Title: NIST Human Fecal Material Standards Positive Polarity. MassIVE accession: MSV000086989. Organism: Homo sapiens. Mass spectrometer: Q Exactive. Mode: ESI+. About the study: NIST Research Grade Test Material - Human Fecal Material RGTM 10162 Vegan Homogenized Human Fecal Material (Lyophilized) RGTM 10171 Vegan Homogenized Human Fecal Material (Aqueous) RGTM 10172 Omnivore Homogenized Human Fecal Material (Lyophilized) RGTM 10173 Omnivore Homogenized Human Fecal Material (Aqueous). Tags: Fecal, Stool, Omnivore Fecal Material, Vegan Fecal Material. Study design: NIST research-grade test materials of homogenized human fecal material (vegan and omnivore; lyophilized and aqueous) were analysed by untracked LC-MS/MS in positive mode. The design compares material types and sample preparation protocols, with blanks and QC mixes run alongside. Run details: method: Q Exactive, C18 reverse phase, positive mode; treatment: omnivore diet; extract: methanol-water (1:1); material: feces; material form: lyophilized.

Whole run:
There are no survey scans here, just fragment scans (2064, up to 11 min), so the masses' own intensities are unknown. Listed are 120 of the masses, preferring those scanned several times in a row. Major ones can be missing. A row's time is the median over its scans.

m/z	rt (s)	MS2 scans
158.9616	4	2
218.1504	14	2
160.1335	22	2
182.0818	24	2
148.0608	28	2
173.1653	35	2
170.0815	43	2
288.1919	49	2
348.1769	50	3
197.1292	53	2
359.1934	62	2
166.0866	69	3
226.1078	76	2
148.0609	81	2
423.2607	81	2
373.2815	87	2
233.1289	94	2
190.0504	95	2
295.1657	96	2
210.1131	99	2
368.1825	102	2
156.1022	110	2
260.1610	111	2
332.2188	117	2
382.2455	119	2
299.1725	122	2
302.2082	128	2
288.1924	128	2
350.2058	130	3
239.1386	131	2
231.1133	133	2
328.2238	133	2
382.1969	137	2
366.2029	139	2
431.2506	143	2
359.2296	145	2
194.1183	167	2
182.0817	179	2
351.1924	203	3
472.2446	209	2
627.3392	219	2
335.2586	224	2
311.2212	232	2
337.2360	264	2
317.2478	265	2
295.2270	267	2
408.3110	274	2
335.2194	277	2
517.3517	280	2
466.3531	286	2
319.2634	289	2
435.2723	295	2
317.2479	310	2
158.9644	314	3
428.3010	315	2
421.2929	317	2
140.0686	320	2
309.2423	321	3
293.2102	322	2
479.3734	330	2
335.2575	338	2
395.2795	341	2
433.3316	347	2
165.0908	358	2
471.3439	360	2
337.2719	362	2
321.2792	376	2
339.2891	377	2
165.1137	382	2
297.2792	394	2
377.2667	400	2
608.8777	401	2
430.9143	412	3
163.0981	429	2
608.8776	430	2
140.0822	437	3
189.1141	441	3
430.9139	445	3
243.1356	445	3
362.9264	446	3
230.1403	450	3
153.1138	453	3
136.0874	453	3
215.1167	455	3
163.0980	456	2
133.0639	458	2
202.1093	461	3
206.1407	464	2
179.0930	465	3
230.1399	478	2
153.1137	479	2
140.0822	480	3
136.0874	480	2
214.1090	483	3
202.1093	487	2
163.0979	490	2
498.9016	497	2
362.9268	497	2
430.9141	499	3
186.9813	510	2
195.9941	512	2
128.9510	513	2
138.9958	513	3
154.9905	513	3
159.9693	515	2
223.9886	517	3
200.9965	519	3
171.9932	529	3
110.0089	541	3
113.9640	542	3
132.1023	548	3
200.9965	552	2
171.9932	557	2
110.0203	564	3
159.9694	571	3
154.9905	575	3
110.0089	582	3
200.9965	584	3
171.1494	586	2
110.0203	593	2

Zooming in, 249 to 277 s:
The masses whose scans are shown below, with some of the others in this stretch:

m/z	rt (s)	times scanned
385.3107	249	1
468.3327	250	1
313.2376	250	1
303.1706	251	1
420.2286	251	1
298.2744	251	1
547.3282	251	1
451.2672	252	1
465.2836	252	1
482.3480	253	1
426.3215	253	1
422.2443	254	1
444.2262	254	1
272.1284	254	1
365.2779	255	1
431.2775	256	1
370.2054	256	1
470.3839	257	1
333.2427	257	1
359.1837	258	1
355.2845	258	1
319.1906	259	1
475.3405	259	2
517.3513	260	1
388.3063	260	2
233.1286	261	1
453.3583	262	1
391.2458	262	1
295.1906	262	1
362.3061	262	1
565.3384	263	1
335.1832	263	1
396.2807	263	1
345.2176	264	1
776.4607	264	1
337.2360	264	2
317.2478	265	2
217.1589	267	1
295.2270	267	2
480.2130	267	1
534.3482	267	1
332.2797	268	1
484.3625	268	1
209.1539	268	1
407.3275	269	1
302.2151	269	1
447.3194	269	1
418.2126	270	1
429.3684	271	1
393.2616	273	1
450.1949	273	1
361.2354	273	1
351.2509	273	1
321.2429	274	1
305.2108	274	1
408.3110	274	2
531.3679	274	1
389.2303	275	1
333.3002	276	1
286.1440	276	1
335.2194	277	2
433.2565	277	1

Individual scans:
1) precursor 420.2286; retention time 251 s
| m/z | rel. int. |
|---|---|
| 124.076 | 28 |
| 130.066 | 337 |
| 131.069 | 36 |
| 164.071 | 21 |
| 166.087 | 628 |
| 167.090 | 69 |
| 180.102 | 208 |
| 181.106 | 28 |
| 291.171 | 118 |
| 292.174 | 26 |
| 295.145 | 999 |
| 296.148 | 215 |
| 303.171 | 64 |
Best ion formula, uncertain: C25H30N3O3+. (p = 0.61).
Assigned peaks:
303.171 = C17H23N2O3+
295.145 = C18H19N2O2+
291.171 = C16H23N2O3+
180.102 = C10H14NO2+
166.087 = C9H12NO2+
130.066 = C9H8N+

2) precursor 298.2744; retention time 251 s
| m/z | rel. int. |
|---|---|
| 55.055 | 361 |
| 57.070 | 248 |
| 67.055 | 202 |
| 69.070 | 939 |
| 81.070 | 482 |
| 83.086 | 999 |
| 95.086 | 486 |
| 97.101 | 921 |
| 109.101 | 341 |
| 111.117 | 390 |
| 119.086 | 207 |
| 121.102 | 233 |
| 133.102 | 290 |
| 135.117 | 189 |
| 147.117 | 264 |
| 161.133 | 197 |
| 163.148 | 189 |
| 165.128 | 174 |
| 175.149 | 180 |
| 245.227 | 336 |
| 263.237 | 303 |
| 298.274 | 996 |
The ion is C18H36NO2+. (p = 1.00).
Assigned peaks:
298.274 = C18H36NO2+ precursor
263.237 = C18H31O+ (loss of H2O + NH3)
245.227 = C18H29+ (loss of 2 H2O + NH3)
163.148 = C12H19+
161.133 = C12H17+
147.117 = C11H15+
135.117 = C10H15+
133.102 = C10H13+
121.102 = C9H13+
119.086 = C9H11+
111.117 = C8H15+
109.101 = C8H13+
97.101 = C7H13+
95.086 = C7H11+
83.086 = C6H11+
81.070 = C6H9+
69.070 = C5H9+
67.055 = C5H7+
57.070 = C4H9+
55.055 = C4H7+

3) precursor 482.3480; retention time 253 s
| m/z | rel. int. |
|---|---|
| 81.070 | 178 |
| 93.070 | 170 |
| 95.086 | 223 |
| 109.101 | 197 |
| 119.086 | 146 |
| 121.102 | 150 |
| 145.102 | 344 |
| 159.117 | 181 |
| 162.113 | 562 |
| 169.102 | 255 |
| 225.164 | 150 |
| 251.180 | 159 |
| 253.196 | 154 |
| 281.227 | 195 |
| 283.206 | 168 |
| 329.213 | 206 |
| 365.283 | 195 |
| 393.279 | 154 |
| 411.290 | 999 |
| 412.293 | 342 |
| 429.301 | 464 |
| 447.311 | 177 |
The ion is C27H48NO6+. (p = 0.95).
Assigned peaks:
447.311 = C27H43O5+ (loss of H2O + NH3)
429.301 = C27H41O4+ (loss of 2 H2O + NH3)
411.290 = C27H39O3+
393.279 = C27H37O2+
253.196 = C19H25+
251.180 = C19H23+
225.164 = C17H21+
169.102 = C13H13+
162.113 = C7H16NO3+
159.117 = C12H15+
145.102 = C11H13+
121.102 = C9H13+
119.086 = C9H11+
109.101 = C8H13+
95.086 = C7H11+
93.070 = C7H9+
81.070 = C6H9+

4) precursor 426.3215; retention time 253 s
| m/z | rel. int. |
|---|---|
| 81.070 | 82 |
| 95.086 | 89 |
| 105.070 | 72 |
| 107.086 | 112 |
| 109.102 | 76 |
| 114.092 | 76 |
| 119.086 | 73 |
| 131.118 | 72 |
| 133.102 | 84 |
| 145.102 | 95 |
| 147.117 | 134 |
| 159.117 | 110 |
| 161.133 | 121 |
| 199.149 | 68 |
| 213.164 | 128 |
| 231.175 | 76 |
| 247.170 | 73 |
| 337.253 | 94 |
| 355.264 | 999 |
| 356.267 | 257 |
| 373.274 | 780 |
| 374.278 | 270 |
The ion is C24H44NO5+. (p = 1.00). Class: Steroids and steroid derivatives.
Assigned peaks:
373.274 = C24H37O3+ (loss of 2 H2O + NH3)
355.264 = C24H35O2+
337.253 = C24H33O+
231.175 = C16H23O+
213.164 = C16H21+
199.149 = C15H19+
161.133 = C12H17+
159.117 = C12H15+
147.117 = C11H15+
145.102 = C11H13+
133.102 = C10H13+
119.086 = C9H11+
109.102 = C8H13+
107.086 = C8H11+
105.070 = C8H9+
95.086 = C7H11+
81.070 = C6H9+

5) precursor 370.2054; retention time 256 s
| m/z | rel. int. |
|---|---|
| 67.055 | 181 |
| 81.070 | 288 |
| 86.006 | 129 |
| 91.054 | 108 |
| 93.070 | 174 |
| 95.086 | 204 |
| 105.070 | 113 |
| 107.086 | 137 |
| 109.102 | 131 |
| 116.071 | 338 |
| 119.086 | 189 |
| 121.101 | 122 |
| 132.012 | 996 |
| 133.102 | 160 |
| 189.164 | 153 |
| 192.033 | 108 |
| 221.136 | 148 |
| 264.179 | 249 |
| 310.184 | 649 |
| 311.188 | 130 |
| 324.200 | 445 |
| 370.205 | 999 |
C19H32NO4S+; most likely C19H31NO4S as [M+H]+. No structure assigned. (p = 0.88). Class: Carboxylic acids and derivatives.
Assigned peaks:
370.205 = C19H32NO4S+ precursor
324.200 = C18H30NO2S+ (loss of CH2O2)
310.184 = C17H28NO2S+ (loss of C2H4O2)
264.179 = C16H26NS+
192.033 = C6H10NO4S+
189.164 = C14H21+
133.102 = C10H13+
132.012 = C4H6NO2S+
121.101 = C9H13+
119.086 = C9H11+
116.071 = C5H10NO2+
109.102 = C8H13+
107.086 = C8H11+
105.070 = C8H9+
95.086 = C7H11+
93.070 = C7H9+
91.054 = C7H7+
86.006 = C3H4NS+
81.070 = C6H9+
67.055 = C5H7+

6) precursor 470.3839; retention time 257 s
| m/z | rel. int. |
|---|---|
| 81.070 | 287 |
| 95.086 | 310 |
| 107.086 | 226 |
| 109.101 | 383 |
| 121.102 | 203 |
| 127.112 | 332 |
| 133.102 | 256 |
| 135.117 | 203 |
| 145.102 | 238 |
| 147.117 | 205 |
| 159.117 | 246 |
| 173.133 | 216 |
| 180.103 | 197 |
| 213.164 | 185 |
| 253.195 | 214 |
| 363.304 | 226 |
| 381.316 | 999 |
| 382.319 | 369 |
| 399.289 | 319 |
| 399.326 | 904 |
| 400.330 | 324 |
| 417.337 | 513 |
C27H52NO5+; most likely C27H48O5 as [M+NH4]+. No structure assigned. (p = 0.98). Class: Steroids and steroid derivatives.
Possible structures for C27H48O5 [M+NH4]+ (probability):
0.14 5beta-Bufol, CC(CCCC(C)(O)CO)C1CCC2C3C(O)CC4CC(O)CCC4(C)C3CC(O)C12C
0.08 5b-Cholestane-3a,7a,12a,24,25-pentol, CC(CCC(O)C(C)(C)O)C1CCC2C3C(O)CC4CC(O)CCC4(C)C3CC(O)C12C
0.05 5b-Cholestane-3a,7a,12a,23R,25-pentol, CC(CC(O)CC(C)(C)O)C1CCC2C3C(O)CC4CC(O)CCC4(C)C3CC(O)C12C
0.04 5beta-cholestane-3alpha,7alpha,12alpha,24,26-pentol, CC(CO)C(O)CCC(C)C1CCC2C3C(O)CC4CC(O)CCC4(C)C3CC(O)C12C
0.69 not listed
Assigned peaks:
417.337 = C27H45O3+ (loss of 2 H2O + NH3)
399.326 = C27H43O2+
381.316 = C27H41O+
253.195 = C19H25+
213.164 = C16H21+
180.103 = C10H14NO2+
173.133 = C13H17+
159.117 = C12H15+
147.117 = C11H15+
145.102 = C11H13+
135.117 = C10H15+
133.102 = C10H13+
127.112 = C8H15O+
121.102 = C9H13+
109.101 = C8H13+
107.086 = C8H11+
95.086 = C7H11+
81.070 = C6H9+

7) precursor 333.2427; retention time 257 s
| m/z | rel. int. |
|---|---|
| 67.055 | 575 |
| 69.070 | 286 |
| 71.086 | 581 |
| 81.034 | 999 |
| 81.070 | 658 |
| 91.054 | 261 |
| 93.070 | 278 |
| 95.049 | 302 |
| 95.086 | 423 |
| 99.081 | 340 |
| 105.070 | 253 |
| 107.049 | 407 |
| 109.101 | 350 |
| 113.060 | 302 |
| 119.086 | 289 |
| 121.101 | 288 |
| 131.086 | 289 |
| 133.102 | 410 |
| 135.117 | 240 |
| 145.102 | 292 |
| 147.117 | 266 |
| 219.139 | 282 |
The ion is C21H33O3+. (p = 0.97).
Assigned peaks:
219.139 = C14H19O2+
147.117 = C11H15+
145.102 = C11H13+
135.117 = C10H15+
133.102 = C10H13+
131.086 = C10H11+
121.101 = C9H13+
119.086 = C9H11+
113.060 = C6H9O2+
109.101 = C8H13+
107.049 = C7H7O+
105.070 = C8H9+
99.081 = C6H11O+
95.086 = C7H11+
95.049 = C6H7O+
93.070 = C7H9+
91.054 = C7H7+
81.070 = C6H9+
81.034 = C5H5O+
71.086 = C5H11+
69.070 = C5H9+
67.055 = C5H7+

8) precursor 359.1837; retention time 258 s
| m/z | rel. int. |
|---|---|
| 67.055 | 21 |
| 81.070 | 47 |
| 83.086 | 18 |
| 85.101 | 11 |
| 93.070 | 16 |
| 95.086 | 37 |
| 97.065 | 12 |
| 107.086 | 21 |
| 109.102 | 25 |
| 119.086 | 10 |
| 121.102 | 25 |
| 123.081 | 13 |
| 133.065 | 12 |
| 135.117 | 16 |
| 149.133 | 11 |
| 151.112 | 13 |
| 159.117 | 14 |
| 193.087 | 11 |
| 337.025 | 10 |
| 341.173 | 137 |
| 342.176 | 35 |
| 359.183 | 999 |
C19H28NaO5+; most likely C19H28O5 as [M+Na]+. No structure assigned. (p = 0.92).
Assigned peaks:
359.183 = C19H28NaO5+ precursor
341.173 = C19H26NaO4+ (loss of H2O)
193.087 = C11H13O3+
159.117 = C12H15+
151.112 = C10H15O+
149.133 = C11H17+
135.117 = C10H15+
133.065 = C9H9O+
123.081 = C8H11O+
121.102 = C9H13+
119.086 = C9H11+
109.102 = C8H13+
107.086 = C8H11+
97.065 = C6H9O+
95.086 = C7H11+
93.070 = C7H9+
85.101 = C6H13+
83.086 = C6H11+
81.070 = C6H9+
67.055 = C5H7+

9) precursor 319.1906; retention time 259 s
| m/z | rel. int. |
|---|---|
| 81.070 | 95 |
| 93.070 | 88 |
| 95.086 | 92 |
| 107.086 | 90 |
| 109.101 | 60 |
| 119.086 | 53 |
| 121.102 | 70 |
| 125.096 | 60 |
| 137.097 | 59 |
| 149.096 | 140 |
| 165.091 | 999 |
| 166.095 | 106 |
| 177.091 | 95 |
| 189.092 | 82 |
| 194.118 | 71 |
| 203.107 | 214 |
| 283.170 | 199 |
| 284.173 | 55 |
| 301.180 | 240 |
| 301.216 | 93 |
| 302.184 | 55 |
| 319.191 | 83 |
The ion is C19H27O4+. (p = 1.00).
Assigned peaks:
319.191 = C19H27O4+ precursor
301.180 = C19H25O3+ (loss of H2O)
283.170 = C19H23O2+ (loss of 2 H2O)
203.107 = C13H15O2+
189.092 = C12H13O2+
177.091 = C11H13O2+
165.091 = C10H13O2+
149.096 = C10H13O+
137.097 = C9H13O+
125.096 = C8H13O+
121.102 = C9H13+
119.086 = C9H11+
109.101 = C8H13+
107.086 = C8H11+
95.086 = C7H11+
93.070 = C7H9+
81.070 = C6H9+

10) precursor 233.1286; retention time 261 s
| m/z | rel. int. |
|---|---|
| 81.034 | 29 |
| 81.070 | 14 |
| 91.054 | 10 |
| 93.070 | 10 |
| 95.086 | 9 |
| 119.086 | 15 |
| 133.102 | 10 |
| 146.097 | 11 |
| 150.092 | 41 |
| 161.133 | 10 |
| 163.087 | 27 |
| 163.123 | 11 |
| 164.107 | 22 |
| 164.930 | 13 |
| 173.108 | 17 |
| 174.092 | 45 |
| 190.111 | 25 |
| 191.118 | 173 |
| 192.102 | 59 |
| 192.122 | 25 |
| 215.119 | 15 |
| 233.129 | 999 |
The ion is C13H17N2O2+. (p = 1.00).
Assigned peaks:
233.129 = C13H17N2O2+ precursor
215.119 = C13H15N2O+ (loss of H2O)
192.102 = C11H14NO2+ (loss of C2H3N)
191.118 = C11H15N2O+ (loss of C2H2O)
190.111 = C11H14N2O+•
174.092 = C11H12NO+ (loss of C2H5NO)
173.108 = C11H13N2+ (loss of C2H4O2)
164.107 = C10H14NO+ (loss of C3H3NO)
163.123 = C10H15N2+ (loss of C3H2O2)
163.087 = C9H11N2O+ (loss of C4H6O)
161.133 = C12H17+ (loss of CN2O2)
150.092 = C9H12NO+ (loss of C4H5NO)
146.097 = C10H12N+ (loss of C3H5NO2)
133.102 = C10H13+
119.086 = C9H11+
95.086 = C7H11+
93.070 = C7H9+
91.054 = C7H7+
81.070 = C6H9+
81.034 = C5H5O+

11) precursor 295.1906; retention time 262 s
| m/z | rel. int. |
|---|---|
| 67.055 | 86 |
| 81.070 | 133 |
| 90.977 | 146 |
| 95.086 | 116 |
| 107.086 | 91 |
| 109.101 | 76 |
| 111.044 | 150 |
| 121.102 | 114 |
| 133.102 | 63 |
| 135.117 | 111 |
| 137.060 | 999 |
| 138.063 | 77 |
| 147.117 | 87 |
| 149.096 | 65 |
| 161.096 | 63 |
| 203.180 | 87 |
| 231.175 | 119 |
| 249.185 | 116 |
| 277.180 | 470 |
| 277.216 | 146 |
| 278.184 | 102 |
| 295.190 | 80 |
The ion is C17H27O4+. (p = 0.99).
Assigned peaks:
295.190 = C17H27O4+ precursor
277.180 = C17H25O3+ (loss of H2O)
249.185 = C16H25O2+ (loss of CH2O2)
231.175 = C16H23O+ (loss of CH2O2 + H2O)
203.180 = C15H23+ (loss of C2H4O4)
161.096 = C11H13O+
149.096 = C10H13O+
147.117 = C11H15+
137.060 = C8H9O2+
135.117 = C10H15+
133.102 = C10H13+
121.102 = C9H13+
111.044 = C6H7O2+
109.101 = C8H13+
107.086 = C8H11+
95.086 = C7H11+
81.070 = C6H9+
67.055 = C5H7+

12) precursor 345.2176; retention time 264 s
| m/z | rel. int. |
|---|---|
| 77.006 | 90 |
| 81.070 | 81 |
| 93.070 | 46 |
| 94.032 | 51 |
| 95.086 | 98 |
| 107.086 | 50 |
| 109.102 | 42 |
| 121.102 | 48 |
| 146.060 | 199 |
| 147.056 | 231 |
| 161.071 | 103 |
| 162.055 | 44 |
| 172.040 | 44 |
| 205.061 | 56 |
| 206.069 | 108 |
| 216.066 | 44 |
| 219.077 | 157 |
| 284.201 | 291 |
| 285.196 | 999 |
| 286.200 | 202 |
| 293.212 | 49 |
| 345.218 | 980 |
C20H29N2O3+; most likely C20H28N2O3 as [M+H]+. No structure assigned. (p = 0.83).
Assigned peaks:
345.218 = C20H29N2O3+ precursor
285.196 = C18H25N2O+ (loss of C2H4O2)
284.201 = C19H26NO+ (loss of CH3NO2)
219.077 = C11H11N2O3+
216.066 = C12H10NO3+
206.069 = C10H10N2O3+•
205.061 = C10H9N2O3+
172.040 = C10H6NO2+
162.055 = C9H8NO2+
161.071 = C9H9N2O+
147.056 = C8H7N2O+
146.060 = C9H8NO+
121.102 = C9H13+
109.102 = C8H13+
107.086 = C8H11+
95.086 = C7H11+
93.070 = C7H9+
81.070 = C6H9+

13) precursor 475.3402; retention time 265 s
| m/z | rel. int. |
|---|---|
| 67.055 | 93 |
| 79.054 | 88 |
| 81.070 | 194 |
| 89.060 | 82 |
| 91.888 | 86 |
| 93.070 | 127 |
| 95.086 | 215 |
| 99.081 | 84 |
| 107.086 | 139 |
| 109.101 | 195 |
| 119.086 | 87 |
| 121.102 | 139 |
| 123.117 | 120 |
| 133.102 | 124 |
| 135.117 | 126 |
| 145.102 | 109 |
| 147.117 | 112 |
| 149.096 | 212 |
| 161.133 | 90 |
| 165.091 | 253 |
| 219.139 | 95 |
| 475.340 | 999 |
Elutes with scan 6, and the two masses fit one molecule, C27H48O5, as [M+NH4]+ there and [M+Na]+ here. So this ion is probably C27H48NaO5+.
Assigned peaks:
475.340 = C27H48NaO5+ precursor
219.139 = C14H19O2+
165.091 = C10H13O2+
161.133 = C12H17+
149.096 = C10H13O+
147.117 = C11H15+
145.102 = C11H13+
135.117 = C10H15+
133.102 = C10H13+
123.117 = C9H15+
121.102 = C9H13+
119.086 = C9H11+
109.101 = C8H13+
107.086 = C8H11+
99.081 = C6H11O+
95.086 = C7H11+
93.070 = C7H9+
81.070 = C6H9+
79.054 = C6H7+
67.055 = C5H7+

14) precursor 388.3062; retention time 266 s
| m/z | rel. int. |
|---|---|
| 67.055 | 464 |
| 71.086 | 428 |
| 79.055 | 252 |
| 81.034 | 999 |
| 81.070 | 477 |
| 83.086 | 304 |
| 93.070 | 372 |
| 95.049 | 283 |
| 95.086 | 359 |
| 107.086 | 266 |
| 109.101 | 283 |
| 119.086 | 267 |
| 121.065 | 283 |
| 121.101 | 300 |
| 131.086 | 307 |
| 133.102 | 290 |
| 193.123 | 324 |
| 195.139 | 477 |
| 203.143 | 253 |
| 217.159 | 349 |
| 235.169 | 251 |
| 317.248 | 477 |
C21H42NO5+; most likely C21H38O5 as [M+NH4]+. No structure assigned. (p = 0.96). Class: Fatty Acyls.
Assigned peaks:
317.248 = C21H33O2+
203.143 = C14H19O+
195.139 = C12H19O2+
193.123 = C12H17O2+
133.102 = C10H13+
131.086 = C10H11+
121.101 = C9H13+
121.065 = C8H9O+
119.086 = C9H11+
109.101 = C8H13+
107.086 = C8H11+
95.086 = C7H11+
95.049 = C6H7O+
93.070 = C7H9+
83.086 = C6H11+
81.070 = C6H9+
81.034 = C5H5O+
79.055 = C6H7+
71.086 = C5H11+
67.055 = C5H7+

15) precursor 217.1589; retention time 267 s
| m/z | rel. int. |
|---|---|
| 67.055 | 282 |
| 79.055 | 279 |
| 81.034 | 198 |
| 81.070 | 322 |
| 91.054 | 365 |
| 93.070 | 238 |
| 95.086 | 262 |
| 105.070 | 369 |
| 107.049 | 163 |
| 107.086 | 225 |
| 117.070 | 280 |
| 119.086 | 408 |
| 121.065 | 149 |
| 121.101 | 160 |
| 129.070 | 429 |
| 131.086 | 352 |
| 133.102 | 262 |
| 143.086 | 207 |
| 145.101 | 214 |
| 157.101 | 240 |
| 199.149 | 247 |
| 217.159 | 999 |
The ion is C15H21O+. (p = 1.00).
Assigned peaks:
217.159 = C15H21O+ precursor
199.149 = C15H19+ (loss of H2O)
157.101 = C12H13+ (loss of C3H8O)
145.101 = C11H13+ (loss of C4H8O)
143.086 = C11H11+ (loss of C4H10O)
133.102 = C10H13+ (loss of C5H8O)
131.086 = C10H11+ (loss of C5H10O)
129.070 = C10H9+ (loss of C5H12O)
121.101 = C9H13+ (loss of C6H8O)
121.065 = C8H9O+ (loss of C7H12)
119.086 = C9H11+ (loss of C6H10O)
117.070 = C9H9+
107.086 = C8H11+
107.049 = C7H7O+
105.070 = C8H9+
95.086 = C7H11+
93.070 = C7H9+
91.054 = C7H7+
81.070 = C6H9+
81.034 = C5H5O+
79.055 = C6H7+
67.055 = C5H7+

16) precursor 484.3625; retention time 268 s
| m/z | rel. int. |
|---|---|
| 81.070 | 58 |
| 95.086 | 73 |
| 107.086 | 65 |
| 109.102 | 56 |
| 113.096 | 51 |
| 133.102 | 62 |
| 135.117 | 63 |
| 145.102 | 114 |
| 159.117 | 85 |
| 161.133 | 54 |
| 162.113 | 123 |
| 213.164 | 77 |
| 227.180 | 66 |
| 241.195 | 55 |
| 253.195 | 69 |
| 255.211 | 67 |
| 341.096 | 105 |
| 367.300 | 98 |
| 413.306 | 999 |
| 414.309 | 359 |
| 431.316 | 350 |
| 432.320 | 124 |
C27H50NO6+; most likely C27H46O6 as [M+NH4]+. No structure assigned. (p = 0.97). Class: Steroids and steroid derivatives.
Possible structures for C27H46O6 [M+NH4]+ (probability):
0.13 CC(CCC(O)C(C)C(=O)O)C1CCC2C3C(O)CC4CC(O)CCC4(C)C3CC(O)C12C
0.11 CC(CCCC(C)(O)C(=O)O)C1CCC2C3C(O)CC4CC(O)CCC4(C)C3CC(O)C12C
0.03 CC(CCC(O)C(C)C(=O)O)C1C(O)CC2C3C(O)CC4CC(O)CCC4(C)C3CCC21C
0.73 not listed
Assigned peaks:
431.316 = C27H43O4+ (loss of 2 H2O + NH3)
413.306 = C27H41O3+
367.300 = C26H39O+
255.211 = C19H27+
253.195 = C19H25+
241.195 = C18H25+
227.180 = C17H23+
213.164 = C16H21+
162.113 = C7H16NO3+
161.133 = C12H17+
159.117 = C12H15+
145.102 = C11H13+
135.117 = C10H15+
133.102 = C10H13+
113.096 = C7H13O+
109.102 = C8H13+
107.086 = C8H11+
95.086 = C7H11+
81.070 = C6H9+

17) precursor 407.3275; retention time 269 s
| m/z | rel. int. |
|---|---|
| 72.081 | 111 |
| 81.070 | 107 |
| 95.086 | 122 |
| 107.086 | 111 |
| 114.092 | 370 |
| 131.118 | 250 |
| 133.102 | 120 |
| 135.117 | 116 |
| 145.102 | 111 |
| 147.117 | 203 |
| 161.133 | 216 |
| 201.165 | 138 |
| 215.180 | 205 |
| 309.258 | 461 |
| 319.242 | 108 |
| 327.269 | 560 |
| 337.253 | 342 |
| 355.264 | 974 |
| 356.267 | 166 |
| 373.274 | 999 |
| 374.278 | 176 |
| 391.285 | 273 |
By mass alone: 161.133 C12H17+, 147.117 C11H15+, 145.102 C11H13+, 135.117 C10H15+, 133.102 C10H13+, 131.118 C6H15N2O+, 114.092 C6H12NO+, 107.086 C8H11+, 95.086 C7H11+, 81.070 C6H9+, 72.081 C4H10N+. Ranked ion formulas (unconfirmed): C24H43N2O3+, score 0.16. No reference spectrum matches.

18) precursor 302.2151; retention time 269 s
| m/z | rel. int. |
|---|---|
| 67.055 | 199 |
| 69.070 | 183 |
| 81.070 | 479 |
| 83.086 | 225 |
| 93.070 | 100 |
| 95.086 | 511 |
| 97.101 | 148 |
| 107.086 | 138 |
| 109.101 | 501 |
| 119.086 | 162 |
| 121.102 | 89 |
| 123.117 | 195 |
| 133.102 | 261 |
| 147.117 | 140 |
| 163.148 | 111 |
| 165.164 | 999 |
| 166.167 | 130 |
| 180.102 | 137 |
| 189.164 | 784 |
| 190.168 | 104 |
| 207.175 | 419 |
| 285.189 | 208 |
Best ion formula, uncertain: C16H32NO2S+. (p = 0.81).
Assigned peaks:
285.189 = C16H29O2S+ (loss of NH3)
207.175 = C14H23O+
189.164 = C14H21+
165.164 = C12H21+
163.148 = C12H19+
147.117 = C11H15+
133.102 = C10H13+
123.117 = C9H15+
121.102 = C9H13+
119.086 = C9H11+
109.101 = C8H13+
107.086 = C8H11+
97.101 = C7H13+
95.086 = C7H11+
93.070 = C7H9+
83.086 = C6H11+
81.070 = C6H9+
69.070 = C5H9+
67.055 = C5H7+

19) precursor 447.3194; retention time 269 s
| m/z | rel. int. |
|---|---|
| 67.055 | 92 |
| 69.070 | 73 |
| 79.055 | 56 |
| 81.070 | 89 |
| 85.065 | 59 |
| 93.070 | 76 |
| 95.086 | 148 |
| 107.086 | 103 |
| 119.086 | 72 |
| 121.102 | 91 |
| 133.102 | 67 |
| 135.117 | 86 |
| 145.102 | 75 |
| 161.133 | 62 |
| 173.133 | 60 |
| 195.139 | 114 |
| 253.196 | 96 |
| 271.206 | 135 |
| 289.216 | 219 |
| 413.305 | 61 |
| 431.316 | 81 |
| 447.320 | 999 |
By mass alone: 173.133 C13H17+, 161.133 C12H17+, 145.102 C11H13+, 135.117 C10H15+, 133.102 C10H13+, 121.102 C9H13+, 119.086 C9H11+, 107.086 C8H11+, 95.086 C7H11+, 93.070 C7H9+, 85.065 C5H9O+, 81.070 C6H9+, 79.055 C6H7+, 69.070 C5H9+, 67.055 C5H7+. Ranked ion formulas (unconfirmed): C21H43N4O6+, score 0.09. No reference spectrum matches.

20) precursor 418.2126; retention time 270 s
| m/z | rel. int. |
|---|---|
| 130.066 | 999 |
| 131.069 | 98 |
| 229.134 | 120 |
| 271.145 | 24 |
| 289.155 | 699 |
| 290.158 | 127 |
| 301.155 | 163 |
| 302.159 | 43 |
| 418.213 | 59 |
C25H28N3O3+; most likely C25H27N3O3 as [M+H]+. No structure assigned. (p = 0.89).
Assigned peaks:
418.213 = C25H28N3O3+ precursor
301.155 = C17H21N2O3+
289.155 = C16H21N2O3+
229.134 = C14H17N2O+
130.066 = C9H8N+

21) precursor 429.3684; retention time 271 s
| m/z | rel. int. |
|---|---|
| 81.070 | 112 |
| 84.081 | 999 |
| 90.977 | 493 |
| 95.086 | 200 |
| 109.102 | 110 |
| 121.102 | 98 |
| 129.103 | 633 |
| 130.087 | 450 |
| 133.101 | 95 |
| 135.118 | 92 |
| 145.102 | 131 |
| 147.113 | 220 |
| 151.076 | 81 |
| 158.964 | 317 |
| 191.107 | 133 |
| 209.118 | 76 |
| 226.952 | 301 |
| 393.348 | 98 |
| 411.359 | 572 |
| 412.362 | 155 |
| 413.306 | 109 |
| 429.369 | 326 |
C24H49N2O4+; most likely C24H48N2O4 as [M+H]+. No structure assigned. (p = 0.94). Class: Carboxylic acids and derivatives.
Possible structures for C24H48N2O4 [M+H]+ (probability):
0.45 6-amino-2-(12-hydroxyoctadecanoylamino)hexanoic acid, CCCCCCC(O)CCCCCCCCCCC(=O)NC(CCCCN)C(=O)O
0.06 CCCCCCCCCCCCCCCC(O)CC(=O)NC(CCCCN)C(=O)O (in silico)
0.49 not listed
Assigned peaks:
429.369 = C24H49N2O4+ precursor
411.359 = C24H47N2O3+ (loss of H2O)
393.348 = C24H45N2O2+ (loss of 2 H2O)
209.118 = C12H17O3+
191.107 = C12H15O2+
151.076 = C9H11O2+
147.113 = C6H15N2O2+
145.102 = C11H13+
135.118 = C10H15+
133.101 = C10H13+
130.087 = C6H12NO2+
129.103 = C6H13N2O+
121.102 = C9H13+
109.102 = C8H13+
95.086 = C7H11+
84.081 = C5H10N+
81.070 = C6H9+

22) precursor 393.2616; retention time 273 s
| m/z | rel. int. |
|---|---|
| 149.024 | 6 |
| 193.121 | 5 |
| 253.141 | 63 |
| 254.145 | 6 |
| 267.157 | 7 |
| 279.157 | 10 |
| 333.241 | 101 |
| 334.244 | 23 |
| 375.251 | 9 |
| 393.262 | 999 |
C21H38NaO5+; most likely C21H38O5 as [M+Na]+. No structure assigned. (p = 0.97).
Assigned peaks:
393.262 = C21H38NaO5+ precursor
375.251 = C21H36NaO4+ (loss of H2O)
333.241 = C19H34NaO3+ (loss of C2H4O2)
279.157 = C14H24NaO4+
267.157 = C13H24NaO4+
253.141 = C12H22NaO4+
193.121 = C10H18NaO2+

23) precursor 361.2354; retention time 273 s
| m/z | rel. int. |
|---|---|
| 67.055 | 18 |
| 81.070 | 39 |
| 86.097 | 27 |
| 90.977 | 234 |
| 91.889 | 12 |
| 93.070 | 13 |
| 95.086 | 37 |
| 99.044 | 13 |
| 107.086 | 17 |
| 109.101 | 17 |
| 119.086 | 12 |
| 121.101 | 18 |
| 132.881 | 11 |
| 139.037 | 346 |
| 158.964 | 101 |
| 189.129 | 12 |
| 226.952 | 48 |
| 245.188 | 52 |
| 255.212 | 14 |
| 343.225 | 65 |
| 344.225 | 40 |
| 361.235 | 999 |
C20H34NaO4+; most likely C20H34O4 as [M+Na]+. No structure assigned. (p = 0.96).
Assigned peaks:
361.235 = C20H34NaO4+ precursor
343.225 = C20H32NaO3+ (loss of H2O)
245.188 = C15H26NaO+
139.037 = C5H8NaO3+
121.101 = C9H13+
109.101 = C8H13+
107.086 = C8H11+
95.086 = C7H11+
81.070 = C6H9+
67.055 = C5H7+

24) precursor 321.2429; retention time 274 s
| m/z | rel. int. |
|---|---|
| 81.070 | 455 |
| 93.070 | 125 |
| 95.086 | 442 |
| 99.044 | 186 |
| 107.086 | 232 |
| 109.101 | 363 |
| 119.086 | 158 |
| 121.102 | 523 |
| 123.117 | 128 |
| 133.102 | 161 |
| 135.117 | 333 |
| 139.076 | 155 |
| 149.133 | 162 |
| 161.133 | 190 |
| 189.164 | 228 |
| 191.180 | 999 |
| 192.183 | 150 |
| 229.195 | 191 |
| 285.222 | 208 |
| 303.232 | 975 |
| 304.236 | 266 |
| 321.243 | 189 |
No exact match. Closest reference: Sclareolide, CC1(C)CCCC2(C)C1CCC1(C)OC(=O)CC12 ([M+H]+ 251.2006), shifted by +70.0419 (+C4H6O). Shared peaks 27, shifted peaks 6. Formula C20H32O3, [M+H]+. The scaffold is a hypothesis.
Assigned peaks:
321.243 = C20H33O3+ precursor
303.232 = C20H31O2+ (loss of H2O)
285.222 = C20H29O+ (loss of 2 H2O)
191.180 = C14H23+
189.164 = C14H21+
161.133 = C12H17+
149.133 = C11H17+
139.076 = C8H11O2+
135.117 = C10H15+
133.102 = C10H13+
123.117 = C9H15+
121.102 = C9H13+
119.086 = C9H11+
109.101 = C8H13+
107.086 = C8H11+
95.086 = C7H11+
93.070 = C7H9+
81.070 = C6H9+

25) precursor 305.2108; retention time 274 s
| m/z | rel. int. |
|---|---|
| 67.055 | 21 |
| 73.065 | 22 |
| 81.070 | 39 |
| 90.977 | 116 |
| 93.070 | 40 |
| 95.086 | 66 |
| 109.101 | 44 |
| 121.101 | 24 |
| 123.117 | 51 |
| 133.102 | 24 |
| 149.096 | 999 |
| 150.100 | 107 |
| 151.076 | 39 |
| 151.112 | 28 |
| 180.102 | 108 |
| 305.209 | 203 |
C19H29O3+; most likely C19H28O3 as [M+H]+. No structure assigned. (p = 0.97).
Possible structures for C19H28O3 [M+H]+ (probability):
0.15 Cc1cc(C)c2c(c1C)OC(C)(CCCC(C)C(=O)O)CC2 (in silico)
0.85 not listed
Assigned peaks:
305.209 = C19H29O3+ precursor
149.096 = C10H13O+
123.117 = C9H15+
109.101 = C8H13+
95.086 = C7H11+
93.070 = C7H9+

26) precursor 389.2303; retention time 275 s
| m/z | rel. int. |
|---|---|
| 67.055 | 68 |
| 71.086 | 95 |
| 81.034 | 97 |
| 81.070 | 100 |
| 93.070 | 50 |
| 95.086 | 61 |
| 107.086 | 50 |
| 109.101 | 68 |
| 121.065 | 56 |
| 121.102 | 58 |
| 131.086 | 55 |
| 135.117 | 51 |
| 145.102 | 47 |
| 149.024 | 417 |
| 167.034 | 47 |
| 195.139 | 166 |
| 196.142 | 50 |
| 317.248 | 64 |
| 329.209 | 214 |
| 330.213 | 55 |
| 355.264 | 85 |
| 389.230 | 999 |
C21H34NaO5+; most likely C21H34O5 as [M+Na]+. No structure assigned. (p = 0.96).
Assigned peaks:
389.230 = C21H34NaO5+ precursor
329.209 = C19H30NaO3+ (loss of C2H4O2)
195.139 = C12H19O2+
167.034 = C8H7O4+
149.024 = C8H5O3+
145.102 = C11H13+
135.117 = C10H15+
131.086 = C10H11+
121.102 = C9H13+
121.065 = C8H9O+
109.101 = C8H13+
107.086 = C8H11+
95.086 = C7H11+
93.070 = C7H9+
81.070 = C6H9+
81.034 = C5H5O+
71.086 = C5H11+
67.055 = C5H7+

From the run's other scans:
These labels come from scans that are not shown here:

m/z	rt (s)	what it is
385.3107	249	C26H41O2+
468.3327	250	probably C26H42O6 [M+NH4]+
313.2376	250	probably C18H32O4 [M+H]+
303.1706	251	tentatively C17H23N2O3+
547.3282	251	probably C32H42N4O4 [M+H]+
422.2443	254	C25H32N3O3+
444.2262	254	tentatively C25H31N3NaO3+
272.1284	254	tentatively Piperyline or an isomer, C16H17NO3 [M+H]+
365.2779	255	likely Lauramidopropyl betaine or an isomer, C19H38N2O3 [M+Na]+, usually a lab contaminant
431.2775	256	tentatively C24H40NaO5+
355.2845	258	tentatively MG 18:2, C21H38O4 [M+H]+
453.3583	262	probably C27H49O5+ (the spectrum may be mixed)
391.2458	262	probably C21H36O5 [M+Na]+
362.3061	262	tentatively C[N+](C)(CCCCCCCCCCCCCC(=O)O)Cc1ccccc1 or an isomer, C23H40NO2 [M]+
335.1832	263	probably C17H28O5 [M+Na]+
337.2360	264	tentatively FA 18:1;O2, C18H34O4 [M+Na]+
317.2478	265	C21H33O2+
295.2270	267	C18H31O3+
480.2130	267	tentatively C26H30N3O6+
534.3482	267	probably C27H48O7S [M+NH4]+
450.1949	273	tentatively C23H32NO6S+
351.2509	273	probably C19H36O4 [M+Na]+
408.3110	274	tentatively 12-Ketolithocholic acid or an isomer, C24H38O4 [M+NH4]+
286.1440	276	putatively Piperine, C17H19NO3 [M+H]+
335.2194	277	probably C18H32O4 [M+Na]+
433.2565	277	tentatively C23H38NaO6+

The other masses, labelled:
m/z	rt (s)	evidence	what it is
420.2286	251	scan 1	tentatively C25H30N3O3+
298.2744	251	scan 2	C18H36NO2+
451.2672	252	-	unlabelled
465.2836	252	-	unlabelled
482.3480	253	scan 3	C27H48NO6+
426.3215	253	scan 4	C24H44NO5+
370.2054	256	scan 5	probably C19H31NO4S [M+H]+
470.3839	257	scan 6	probably C27H48O5 [M+NH4]+
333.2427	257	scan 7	C21H33O3+
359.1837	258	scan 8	probably C19H28O5 [M+Na]+
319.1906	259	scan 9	C19H27O4+
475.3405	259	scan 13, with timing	probably [M+Na]+ of the molecule that gives 470.3839 (C27H48O5)
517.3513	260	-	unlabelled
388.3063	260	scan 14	probably C21H38O5 [M+NH4]+
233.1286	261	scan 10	C13H17N2O2+
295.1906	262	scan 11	C17H27O4+
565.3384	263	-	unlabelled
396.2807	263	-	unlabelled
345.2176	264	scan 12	probably C20H28N2O3 [M+H]+
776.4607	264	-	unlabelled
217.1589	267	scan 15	C15H21O+
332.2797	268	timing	probably [M+NH4]+ of the molecule that gives 337.2360 (tentatively FA 18:1;O2)
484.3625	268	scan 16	probably C27H46O6 [M+NH4]+
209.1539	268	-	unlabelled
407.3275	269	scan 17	unlabelled
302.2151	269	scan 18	tentatively C16H32NO2S+
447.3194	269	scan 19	unlabelled
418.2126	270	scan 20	probably C25H27N3O3 [M+H]+
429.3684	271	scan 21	probably C24H48N2O4 [M+H]+
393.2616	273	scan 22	probably C21H38O5 [M+Na]+
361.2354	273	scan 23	probably C20H34O4 [M+Na]+
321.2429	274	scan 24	probably C20H32O3 [M+H]+
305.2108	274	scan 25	probably C19H28O3 [M+H]+
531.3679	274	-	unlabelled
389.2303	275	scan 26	probably C21H34O5 [M+Na]+
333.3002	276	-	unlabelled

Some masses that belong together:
- At 257 s, 2 masses probably come from one molecule, C27H48O5: 470.3839 [M+NH4]+ and 475.3405 [M+Na]+.
- At 264 s, 2 masses probably come from one molecule, tentatively FA 18:1;O2 (C18H34O4): 337.2360 [M+Na]+ and 332.2797 [M+NH4]+.